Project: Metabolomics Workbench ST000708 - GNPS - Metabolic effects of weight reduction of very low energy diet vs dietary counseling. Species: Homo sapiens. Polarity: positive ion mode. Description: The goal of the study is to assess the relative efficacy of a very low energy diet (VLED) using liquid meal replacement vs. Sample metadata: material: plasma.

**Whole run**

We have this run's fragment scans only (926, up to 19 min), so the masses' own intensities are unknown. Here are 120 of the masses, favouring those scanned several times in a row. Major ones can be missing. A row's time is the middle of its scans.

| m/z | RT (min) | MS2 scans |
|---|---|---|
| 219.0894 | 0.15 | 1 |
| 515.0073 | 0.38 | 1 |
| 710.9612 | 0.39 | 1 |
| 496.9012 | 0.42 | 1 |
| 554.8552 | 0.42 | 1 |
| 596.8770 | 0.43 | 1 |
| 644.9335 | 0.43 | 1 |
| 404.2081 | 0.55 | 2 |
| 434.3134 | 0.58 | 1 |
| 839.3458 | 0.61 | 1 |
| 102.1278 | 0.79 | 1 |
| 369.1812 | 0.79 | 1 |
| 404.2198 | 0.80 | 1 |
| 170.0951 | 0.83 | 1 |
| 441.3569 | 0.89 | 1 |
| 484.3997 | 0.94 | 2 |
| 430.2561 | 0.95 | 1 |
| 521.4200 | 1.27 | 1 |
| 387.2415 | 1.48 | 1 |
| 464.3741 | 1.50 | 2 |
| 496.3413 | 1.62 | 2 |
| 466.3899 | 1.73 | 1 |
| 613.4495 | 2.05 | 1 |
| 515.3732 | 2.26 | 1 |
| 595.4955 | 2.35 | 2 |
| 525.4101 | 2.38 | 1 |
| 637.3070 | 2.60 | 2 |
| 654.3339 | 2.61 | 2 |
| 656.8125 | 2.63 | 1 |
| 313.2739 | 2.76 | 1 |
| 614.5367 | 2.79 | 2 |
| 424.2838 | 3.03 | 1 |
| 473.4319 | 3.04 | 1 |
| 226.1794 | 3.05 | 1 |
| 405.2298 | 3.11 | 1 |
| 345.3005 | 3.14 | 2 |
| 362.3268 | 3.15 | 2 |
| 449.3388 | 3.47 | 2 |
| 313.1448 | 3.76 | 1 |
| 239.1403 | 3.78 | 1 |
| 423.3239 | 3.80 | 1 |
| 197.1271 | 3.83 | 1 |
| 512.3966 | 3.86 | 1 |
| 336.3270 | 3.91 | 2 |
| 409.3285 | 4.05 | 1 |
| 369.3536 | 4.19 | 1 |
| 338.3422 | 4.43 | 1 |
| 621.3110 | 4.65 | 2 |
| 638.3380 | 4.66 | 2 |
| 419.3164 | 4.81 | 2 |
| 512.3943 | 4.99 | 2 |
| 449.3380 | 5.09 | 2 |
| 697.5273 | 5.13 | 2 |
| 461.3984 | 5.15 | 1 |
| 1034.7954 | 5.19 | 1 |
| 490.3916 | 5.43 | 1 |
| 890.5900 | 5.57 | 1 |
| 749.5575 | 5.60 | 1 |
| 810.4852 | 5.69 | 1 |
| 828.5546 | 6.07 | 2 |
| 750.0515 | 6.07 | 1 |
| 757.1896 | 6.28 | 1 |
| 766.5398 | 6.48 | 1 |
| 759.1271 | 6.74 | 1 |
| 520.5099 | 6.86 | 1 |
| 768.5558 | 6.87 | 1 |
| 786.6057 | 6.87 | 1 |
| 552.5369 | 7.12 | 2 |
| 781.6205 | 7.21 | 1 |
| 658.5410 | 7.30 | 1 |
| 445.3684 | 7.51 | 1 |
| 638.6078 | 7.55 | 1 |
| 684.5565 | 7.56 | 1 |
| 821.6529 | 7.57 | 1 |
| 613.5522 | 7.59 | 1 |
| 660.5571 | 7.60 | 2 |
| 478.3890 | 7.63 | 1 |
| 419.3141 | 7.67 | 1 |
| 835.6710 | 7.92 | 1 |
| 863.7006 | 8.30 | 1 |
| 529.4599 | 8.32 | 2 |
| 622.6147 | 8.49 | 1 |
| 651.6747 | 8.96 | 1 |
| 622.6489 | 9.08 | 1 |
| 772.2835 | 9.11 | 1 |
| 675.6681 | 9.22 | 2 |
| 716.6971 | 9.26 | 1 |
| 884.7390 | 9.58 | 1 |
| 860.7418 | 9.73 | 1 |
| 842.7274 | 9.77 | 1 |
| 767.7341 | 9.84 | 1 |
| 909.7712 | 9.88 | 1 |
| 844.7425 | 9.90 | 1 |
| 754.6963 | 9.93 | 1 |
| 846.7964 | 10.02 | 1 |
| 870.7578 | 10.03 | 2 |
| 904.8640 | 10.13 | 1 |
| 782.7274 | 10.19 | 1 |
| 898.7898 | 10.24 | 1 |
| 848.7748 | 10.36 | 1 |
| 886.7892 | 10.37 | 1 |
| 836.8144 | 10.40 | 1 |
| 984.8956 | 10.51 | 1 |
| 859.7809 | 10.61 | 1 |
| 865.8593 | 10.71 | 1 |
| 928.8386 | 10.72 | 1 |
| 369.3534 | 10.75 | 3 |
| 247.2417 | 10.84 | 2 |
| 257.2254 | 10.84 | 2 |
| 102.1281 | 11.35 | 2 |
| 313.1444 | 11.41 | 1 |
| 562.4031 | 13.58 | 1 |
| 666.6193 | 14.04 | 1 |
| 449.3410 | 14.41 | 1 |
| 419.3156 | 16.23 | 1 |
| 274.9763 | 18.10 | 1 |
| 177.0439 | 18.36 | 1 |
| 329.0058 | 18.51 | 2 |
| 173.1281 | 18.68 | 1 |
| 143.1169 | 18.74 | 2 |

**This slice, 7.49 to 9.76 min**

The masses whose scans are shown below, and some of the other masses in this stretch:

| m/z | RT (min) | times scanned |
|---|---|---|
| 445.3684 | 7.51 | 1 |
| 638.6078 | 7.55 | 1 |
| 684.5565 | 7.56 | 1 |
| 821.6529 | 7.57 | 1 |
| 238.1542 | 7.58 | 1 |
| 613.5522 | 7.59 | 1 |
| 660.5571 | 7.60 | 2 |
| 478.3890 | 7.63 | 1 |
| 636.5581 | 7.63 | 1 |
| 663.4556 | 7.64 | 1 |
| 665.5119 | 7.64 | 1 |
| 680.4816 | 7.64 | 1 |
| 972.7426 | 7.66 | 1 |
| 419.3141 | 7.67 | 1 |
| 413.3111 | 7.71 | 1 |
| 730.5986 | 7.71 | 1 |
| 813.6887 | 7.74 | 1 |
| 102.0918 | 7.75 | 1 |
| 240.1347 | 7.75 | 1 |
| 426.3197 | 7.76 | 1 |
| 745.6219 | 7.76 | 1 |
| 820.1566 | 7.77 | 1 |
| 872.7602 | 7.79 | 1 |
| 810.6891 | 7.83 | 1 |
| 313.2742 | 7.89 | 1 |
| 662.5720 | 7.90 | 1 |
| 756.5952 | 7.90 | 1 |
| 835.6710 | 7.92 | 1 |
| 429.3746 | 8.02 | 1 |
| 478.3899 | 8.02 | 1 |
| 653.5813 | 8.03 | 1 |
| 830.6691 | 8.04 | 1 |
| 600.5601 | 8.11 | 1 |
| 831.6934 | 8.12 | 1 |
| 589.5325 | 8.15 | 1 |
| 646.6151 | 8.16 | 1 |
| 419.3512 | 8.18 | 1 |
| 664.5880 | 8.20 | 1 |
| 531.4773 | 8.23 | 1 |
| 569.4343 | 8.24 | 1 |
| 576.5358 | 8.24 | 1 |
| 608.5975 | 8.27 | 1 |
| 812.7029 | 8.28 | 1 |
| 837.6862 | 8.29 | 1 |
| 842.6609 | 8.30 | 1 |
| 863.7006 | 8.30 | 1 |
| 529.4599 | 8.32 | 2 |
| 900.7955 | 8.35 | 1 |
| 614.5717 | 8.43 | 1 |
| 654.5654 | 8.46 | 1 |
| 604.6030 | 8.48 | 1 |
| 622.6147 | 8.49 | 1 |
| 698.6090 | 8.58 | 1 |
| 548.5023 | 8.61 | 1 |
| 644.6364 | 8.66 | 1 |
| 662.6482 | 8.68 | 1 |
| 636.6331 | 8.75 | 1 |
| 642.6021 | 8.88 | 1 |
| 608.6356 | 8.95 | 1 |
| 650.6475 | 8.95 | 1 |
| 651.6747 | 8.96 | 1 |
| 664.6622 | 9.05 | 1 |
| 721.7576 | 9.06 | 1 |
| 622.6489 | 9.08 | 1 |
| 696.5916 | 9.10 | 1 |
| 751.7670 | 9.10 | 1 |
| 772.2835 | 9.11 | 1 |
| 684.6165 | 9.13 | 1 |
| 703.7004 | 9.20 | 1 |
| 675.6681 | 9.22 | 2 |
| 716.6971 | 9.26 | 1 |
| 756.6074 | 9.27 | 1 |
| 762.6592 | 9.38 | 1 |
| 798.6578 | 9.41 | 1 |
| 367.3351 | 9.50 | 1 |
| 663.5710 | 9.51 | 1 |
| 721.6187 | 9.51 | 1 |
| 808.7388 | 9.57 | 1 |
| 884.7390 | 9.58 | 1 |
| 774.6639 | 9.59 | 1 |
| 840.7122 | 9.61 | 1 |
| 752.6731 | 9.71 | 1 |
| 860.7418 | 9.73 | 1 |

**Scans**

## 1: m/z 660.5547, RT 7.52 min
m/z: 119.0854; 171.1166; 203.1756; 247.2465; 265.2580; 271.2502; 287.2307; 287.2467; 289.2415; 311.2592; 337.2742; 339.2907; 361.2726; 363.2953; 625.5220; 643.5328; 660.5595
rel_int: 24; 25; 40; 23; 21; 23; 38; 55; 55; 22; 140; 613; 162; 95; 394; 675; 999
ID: diacylglycerol; DG 18:1_20:4; C41H70O5; [M+NH4]+. Chain lengths come from the fragments; sn-positions and double-bond positions are open.

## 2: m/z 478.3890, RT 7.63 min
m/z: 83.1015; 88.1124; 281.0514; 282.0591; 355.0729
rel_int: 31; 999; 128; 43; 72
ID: Ranked ion formulas (unconfirmed): C29H52NO4+, score 0.23. Small ions: 88.1124 C5H14N+.

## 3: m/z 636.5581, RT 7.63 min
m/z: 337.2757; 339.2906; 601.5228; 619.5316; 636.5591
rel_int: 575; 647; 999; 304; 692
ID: Fragments: 619.5316 C39H71O5+, 601.5228 C39H69O4+, 339.2906 C21H39O3+. Composition C39H74NO5+; not identified further. Class: Glycerolipids.

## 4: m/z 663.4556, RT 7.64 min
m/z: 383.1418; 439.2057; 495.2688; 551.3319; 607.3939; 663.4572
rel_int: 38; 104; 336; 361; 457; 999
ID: Fragment formulas: 607.3939 C38H56O4P+, 551.3319 C34H48O4P+. Tris(2,4-di-tert-butylphenyl)phosphate, C42H63O4P, [M+H]+, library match (level 2). SMILES CC(C)(C)c1ccc(OP(=O)(Oc2ccc(C(C)(C)C)cc2C(C)(C)C)Oc2ccc(C(C)(C)C)cc2C(C)(C)C)c(C(C)(C)C)c1

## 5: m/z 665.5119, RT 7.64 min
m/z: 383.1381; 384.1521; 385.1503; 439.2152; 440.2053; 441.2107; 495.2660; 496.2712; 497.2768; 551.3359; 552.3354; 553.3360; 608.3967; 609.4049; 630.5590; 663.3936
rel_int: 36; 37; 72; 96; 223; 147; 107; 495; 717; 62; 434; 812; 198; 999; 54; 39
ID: Elutes with scan 1, and the two masses fit one molecule, C41H70O5, as [M+NH4]+ there and [M+Na]+ here. So this ion is probably C41H70NaO5+.

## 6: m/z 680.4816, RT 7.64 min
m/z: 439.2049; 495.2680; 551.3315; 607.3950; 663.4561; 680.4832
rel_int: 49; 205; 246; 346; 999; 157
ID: Comes out with scan 4, and the two masses fit one molecule, C42H63O4P, as [M+H]+ there and [M+NH4]+ here. Fragment formulas: 663.4561 C42H64O4P+, 551.3315 C34H48O4P+, 495.2680 C30H40O4P+. [M+NH4]+ of C42H63O4P, probably Tris(2,4-di-tert-butylphenyl)phosphate, CC(C)(C)c1ccc(OP(=O)(Oc2ccc(C(C)(C)C)cc2C(C)(C)C)Oc2ccc(C(C)(C)C)cc2C(C)(C)C)c(C(C)(C)C)c1.
Ranked candidates for C42H63O4P [M+NH4]+: 0.73 Tris(2,4-di-tert-butylphenyl)phosphate, CC(C)(C)c1ccc(OP(=O)(Oc2ccc(C(C)(C)C)cc2C(C)(C)C)Oc2ccc(C(C)(C)C)cc2C(C)(C)C)c(C(C)(C)C)c1; 0.04 tris(3,5-ditert-butylphenyl) phosphate, CC(C)(C)c1cc(OP(=O)(Oc2cc(C(C)(C)C)cc(C(C)(C)C)c2)Oc2cc(C(C)(C)C)cc(C(C)(C)C)c2)cc(C(C)(C)C)c1; 0.23 not listed

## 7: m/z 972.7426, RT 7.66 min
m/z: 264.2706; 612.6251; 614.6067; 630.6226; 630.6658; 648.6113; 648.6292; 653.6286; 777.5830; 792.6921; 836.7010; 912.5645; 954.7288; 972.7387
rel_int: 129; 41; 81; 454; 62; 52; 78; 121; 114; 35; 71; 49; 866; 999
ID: Tentatively the lipid Hex2Cer 42:2;O2 (C54H101NO13, [M+H]+).

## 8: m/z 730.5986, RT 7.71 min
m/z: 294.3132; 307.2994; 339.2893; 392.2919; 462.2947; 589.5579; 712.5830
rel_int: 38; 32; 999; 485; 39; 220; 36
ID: Ranked ion formulas (unconfirmed): C45H80NO6+, score 0.47.

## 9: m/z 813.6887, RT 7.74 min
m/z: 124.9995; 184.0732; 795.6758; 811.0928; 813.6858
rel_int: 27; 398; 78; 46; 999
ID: Level 3: SM 42:2;O2 | C47H93N2O6P | [M+H]+.

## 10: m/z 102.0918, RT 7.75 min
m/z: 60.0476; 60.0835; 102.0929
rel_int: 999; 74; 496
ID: Tentative composition C5H12NO+. Some main peaks are unassigned, so the spectrum may be mixed.

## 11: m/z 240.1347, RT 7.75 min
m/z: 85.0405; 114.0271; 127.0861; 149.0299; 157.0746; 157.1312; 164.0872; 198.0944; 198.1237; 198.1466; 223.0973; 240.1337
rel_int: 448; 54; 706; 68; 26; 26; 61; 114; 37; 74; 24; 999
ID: Ranked ion formulas (unconfirmed): C11H18N3O3+, score 0.15. Small ions: 85.0405 C3H5N2O+.

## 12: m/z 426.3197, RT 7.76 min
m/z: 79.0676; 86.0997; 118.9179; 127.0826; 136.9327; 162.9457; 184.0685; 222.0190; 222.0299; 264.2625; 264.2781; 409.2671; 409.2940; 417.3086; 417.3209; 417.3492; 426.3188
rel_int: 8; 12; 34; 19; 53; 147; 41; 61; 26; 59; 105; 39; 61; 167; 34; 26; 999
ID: Tentative composition C24H44NO5+. This scan alone may not settle the call.

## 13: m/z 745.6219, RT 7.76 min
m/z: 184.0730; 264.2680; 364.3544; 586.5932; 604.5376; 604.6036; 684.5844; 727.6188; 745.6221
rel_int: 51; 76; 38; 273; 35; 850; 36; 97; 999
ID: Assigned ions: 604.6036 C40H78NO2+, 586.5932 C40H76NO+. Composition C42H86N2O6P+; not identified further.

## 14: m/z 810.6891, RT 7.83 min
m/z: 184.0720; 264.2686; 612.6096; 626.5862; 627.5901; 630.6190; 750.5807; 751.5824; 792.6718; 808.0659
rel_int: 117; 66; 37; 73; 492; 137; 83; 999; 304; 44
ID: Tentative composition C48H92NO8+. This scan alone may not settle the call.

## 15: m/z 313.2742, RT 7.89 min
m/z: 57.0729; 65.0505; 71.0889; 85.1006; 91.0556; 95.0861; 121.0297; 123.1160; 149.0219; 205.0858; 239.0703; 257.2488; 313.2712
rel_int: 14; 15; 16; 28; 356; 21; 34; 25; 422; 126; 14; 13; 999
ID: Composition C19H37O3+; not identified further. This scan alone may not settle the call.

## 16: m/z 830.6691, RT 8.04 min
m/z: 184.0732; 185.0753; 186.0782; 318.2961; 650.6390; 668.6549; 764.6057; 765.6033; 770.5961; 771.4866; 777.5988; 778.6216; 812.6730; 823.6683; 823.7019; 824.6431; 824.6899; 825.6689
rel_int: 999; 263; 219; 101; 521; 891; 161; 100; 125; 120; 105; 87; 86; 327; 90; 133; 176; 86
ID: Fragments are those of a phosphatidylcholine. Mass fits PC 39:1, C47H92NO8P, as [M+H]+. Only the total of carbons and double bonds is known.

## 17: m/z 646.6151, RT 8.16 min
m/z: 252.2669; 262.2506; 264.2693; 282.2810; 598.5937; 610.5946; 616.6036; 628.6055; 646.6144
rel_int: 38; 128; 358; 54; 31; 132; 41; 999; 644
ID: ceramide; Cer 42:3;O2; C42H79NO3; [M+H]+. Sum composition; the individual chains are not resolved.

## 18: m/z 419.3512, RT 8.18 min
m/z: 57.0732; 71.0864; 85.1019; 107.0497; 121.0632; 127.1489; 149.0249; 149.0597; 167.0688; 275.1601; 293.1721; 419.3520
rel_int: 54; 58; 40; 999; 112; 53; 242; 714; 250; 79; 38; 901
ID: Composition C27H47O3+; not identified further. May be an in-source fragment.

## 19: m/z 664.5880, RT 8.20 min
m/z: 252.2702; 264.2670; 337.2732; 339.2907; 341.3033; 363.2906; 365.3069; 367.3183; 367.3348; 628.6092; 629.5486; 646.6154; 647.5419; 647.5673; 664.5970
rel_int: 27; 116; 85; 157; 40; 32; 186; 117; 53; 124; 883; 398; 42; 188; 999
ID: Formula only (level 4): ion C41H78NO5+; adduct uncertain.

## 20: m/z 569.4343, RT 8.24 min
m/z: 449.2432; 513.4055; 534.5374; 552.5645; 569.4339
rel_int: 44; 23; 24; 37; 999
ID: Tentative composition C35H62KO3+. This ion alone may not settle the call.

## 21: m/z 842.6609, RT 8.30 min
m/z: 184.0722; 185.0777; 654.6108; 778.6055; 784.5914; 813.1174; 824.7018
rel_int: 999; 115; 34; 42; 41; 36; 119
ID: Likely the lipid PC 40:2 (C48H92NO8P, [M+H]+).

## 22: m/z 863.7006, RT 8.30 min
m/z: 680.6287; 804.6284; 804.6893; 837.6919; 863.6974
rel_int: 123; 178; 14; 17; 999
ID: Lipid SM 44:2;O2 (C49H97N2O6P, [M+Na]+); chains and positions are not fixed.

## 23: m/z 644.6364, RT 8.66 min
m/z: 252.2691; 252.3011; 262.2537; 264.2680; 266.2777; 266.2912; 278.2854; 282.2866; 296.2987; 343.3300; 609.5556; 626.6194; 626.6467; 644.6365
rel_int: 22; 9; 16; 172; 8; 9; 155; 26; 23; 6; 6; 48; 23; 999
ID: Composition C43H82NO2+; not identified further.

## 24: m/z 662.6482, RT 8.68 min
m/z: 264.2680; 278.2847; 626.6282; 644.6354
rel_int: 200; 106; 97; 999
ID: Assigned product ions: 644.6354 C43H82NO2+, 278.2847 C19H36N+, 264.2680 C18H34N+. Tentatively the lipid Cer 43:2;O2 (C43H83NO3, [M+H]+).

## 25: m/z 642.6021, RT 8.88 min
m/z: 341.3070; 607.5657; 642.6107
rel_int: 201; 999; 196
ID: Composition C39H80NO5+; not identified further.

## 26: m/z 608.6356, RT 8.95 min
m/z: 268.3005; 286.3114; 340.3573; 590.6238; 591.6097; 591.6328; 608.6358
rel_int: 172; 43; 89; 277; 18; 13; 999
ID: Fragments: 590.6238 C40H80NO+, 268.3005 C18H38N+. Likely formula C40H81NO2 ([M+H]+, ion C40H82NO2+).

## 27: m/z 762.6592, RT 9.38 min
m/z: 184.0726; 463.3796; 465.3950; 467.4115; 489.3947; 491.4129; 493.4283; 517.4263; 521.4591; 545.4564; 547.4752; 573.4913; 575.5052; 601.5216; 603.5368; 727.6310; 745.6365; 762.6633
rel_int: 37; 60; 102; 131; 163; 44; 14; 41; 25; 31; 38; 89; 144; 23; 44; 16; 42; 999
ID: Lipid: TG 44:3 (C47H84O6, [M+NH4]+).

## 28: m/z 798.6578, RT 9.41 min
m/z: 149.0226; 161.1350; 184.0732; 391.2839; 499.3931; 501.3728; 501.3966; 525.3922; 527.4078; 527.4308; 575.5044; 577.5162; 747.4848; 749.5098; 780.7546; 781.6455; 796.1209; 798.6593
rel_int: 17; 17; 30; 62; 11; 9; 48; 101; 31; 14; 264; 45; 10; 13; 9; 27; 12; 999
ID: Peaks explained: 575.5044 C37H67O4+, 525.3922 C34H53O4+, 501.3966 C32H53O4+, 391.2839 C24H39O4+. Tentative composition C50H88NO6+.

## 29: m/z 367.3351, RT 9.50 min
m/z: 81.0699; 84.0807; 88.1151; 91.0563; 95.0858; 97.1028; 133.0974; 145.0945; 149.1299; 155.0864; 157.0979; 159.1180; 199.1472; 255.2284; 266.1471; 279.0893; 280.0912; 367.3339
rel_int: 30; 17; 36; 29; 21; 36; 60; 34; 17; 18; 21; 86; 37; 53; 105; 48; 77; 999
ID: Small ions: 155.0864 C12H11+, 95.0858 C7H11+, 84.0807 C5H10N+, 81.0699 C6H9+.

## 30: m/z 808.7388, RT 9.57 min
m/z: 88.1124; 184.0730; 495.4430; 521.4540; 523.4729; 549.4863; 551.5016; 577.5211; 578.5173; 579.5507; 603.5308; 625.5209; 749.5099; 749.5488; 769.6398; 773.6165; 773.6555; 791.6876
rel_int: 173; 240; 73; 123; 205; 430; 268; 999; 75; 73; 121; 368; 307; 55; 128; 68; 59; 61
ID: Composition C50H98NO6+; not identified further.

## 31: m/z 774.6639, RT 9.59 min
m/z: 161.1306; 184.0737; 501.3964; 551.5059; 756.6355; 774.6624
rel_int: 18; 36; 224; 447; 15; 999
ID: Composition C48H88NO6+; not identified further.

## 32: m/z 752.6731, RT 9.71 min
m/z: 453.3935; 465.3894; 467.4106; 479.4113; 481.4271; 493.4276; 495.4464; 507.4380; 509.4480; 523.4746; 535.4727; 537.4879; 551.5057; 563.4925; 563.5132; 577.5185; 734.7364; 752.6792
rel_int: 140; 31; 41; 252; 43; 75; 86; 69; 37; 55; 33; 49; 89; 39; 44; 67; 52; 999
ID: Likely formula C46H86O6 ([M+NH4]+, ion C46H90NO6+).

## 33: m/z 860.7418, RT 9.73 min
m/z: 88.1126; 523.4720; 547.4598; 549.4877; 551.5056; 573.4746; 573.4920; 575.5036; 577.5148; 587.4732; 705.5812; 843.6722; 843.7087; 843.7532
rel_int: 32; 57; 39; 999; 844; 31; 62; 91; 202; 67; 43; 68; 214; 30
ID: Composition C53H98NO7+; not identified further.

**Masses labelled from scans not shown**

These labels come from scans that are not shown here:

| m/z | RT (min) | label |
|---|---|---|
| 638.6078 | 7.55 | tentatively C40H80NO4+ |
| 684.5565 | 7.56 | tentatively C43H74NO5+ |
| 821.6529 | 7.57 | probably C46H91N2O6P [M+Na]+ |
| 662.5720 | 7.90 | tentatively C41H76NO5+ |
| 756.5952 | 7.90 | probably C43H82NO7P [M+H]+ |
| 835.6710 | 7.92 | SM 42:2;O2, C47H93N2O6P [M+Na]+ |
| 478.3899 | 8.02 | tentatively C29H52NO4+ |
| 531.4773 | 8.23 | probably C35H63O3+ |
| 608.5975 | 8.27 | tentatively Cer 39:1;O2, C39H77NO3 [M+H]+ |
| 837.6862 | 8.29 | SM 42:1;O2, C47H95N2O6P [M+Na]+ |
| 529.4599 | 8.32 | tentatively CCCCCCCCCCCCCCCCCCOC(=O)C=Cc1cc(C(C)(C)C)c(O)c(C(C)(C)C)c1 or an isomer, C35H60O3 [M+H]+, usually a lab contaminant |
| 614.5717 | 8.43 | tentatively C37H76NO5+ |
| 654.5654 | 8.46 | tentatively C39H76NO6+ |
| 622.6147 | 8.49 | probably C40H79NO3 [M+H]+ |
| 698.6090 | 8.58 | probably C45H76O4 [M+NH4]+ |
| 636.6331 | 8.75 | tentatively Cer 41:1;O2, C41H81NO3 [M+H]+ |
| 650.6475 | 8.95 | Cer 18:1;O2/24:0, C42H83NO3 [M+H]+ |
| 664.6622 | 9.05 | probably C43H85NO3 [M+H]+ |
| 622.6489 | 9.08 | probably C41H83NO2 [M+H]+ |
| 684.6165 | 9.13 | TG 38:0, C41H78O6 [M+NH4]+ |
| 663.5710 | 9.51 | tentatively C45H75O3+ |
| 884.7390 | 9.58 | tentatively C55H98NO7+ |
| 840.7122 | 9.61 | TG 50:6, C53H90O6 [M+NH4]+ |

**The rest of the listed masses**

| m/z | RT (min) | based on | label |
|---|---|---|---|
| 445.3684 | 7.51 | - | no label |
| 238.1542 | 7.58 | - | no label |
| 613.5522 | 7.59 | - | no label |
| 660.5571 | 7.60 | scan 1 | DG 18:1_20:4, C41H70O5 [M+NH4]+ |
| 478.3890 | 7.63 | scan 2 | no label |
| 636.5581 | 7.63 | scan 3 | C39H74NO5+ |
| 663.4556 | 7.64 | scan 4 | putatively Tris(2,4-di-tert-butylphenyl)phosphate, C42H63O4P [M+H]+, usually a lab contaminant |
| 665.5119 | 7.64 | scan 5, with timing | probably [M+Na]+ of the molecule that gives 660.5571 (DG 18:1_20:4) |
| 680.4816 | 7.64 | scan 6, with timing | probably [M+NH4]+ of the molecule that gives 663.4556 (putatively Tris(2,4-di-tert-butylphenyl)phosphate), usually a lab contaminant |
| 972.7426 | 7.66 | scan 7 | tentatively Hex2Cer 42:2;O2, C54H101NO13 [M+H]+ |
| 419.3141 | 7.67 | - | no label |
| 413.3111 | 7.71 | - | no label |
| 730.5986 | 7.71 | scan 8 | no label |
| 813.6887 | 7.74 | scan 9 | SM 42:2;O2, C47H93N2O6P [M+H]+ |
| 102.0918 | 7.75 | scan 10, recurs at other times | tentatively C5H12NO+ (the spectrum may be mixed) (perhaps background, or a peak's tail) |
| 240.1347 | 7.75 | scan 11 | no label |
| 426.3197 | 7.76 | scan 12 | tentatively C24H44NO5+ |
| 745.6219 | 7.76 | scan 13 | C42H86N2O6P+ |
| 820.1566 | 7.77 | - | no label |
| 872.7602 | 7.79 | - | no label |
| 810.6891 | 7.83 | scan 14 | tentatively C48H92NO8+ |
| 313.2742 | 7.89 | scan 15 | probably C19H37O3+ |
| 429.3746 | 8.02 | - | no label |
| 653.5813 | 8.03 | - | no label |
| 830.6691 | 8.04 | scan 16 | PC 39:1, C47H92NO8P [M+H]+ |
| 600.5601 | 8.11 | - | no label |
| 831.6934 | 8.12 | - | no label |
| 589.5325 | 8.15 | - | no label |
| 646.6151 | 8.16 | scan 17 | Cer 42:3;O2, C42H79NO3 [M+H]+ |
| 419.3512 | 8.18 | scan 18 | probably C27H47O3+ |
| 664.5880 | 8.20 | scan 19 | C41H78NO5+ |
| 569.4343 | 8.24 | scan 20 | tentatively C35H62KO3+ |
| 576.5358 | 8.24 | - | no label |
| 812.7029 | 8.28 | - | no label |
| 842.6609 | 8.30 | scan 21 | likely PC 40:2, C48H92NO8P [M+H]+ |
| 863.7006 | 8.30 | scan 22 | SM 44:2;O2, C49H97N2O6P [M+Na]+ |
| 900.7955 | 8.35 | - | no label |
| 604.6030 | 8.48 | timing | probably [M+H-H2O]+ of the molecule that gives 622.6147 (C40H79NO3) |
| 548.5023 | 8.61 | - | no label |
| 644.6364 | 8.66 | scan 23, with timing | probably [M+H-H2O]+ of the molecule that gives 662.6482 (tentatively Cer 43:2;O2) |
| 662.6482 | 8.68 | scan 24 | tentatively Cer 43:2;O2, C43H83NO3 [M+H]+ |
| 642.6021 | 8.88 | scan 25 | C39H80NO5+ |
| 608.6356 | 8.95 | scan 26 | probably C40H81NO2 [M+H]+ |
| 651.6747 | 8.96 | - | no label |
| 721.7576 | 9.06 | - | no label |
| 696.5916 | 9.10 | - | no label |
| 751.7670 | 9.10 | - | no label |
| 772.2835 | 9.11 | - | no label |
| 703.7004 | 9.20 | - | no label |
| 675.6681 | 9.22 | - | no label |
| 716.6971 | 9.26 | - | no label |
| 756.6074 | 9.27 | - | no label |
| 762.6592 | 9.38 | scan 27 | TG 44:3, C47H84O6 [M+NH4]+ |
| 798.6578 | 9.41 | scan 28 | tentatively C50H88NO6+ |
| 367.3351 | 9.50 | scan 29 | no label |
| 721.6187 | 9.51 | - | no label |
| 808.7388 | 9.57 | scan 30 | C50H98NO6+ |
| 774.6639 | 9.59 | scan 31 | C48H88NO6+ |
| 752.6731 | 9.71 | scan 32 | probably C46H86O6 [M+NH4]+ |
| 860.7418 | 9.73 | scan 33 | C53H98NO7+ |

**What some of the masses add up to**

- At 7.60 min, 2 masses probably come from one molecule, DG 18:1_20:4 (C41H70O5): 660.5571 [M+NH4]+ and 665.5119 [M+Na]+.
- At 7.64 min, 2 masses probably come from one molecule, putatively Tris(2,4-di-tert-butylphenyl)phosphate (C42H63O4P), usually a lab contaminant: 663.4556 [M+H]+ and 680.4816 [M+NH4]+.
- At 8.49 min, 2 masses probably come from one molecule, C40H79NO3: 622.6147 [M+H]+ and 604.6030 [M+H-H2O]+.
- At 8.68 min, 2 masses probably come from one molecule, tentatively Cer 43:2;O2 (C43H83NO3): 662.6482 [M+H]+ and 644.6364 [M+H-H2O]+.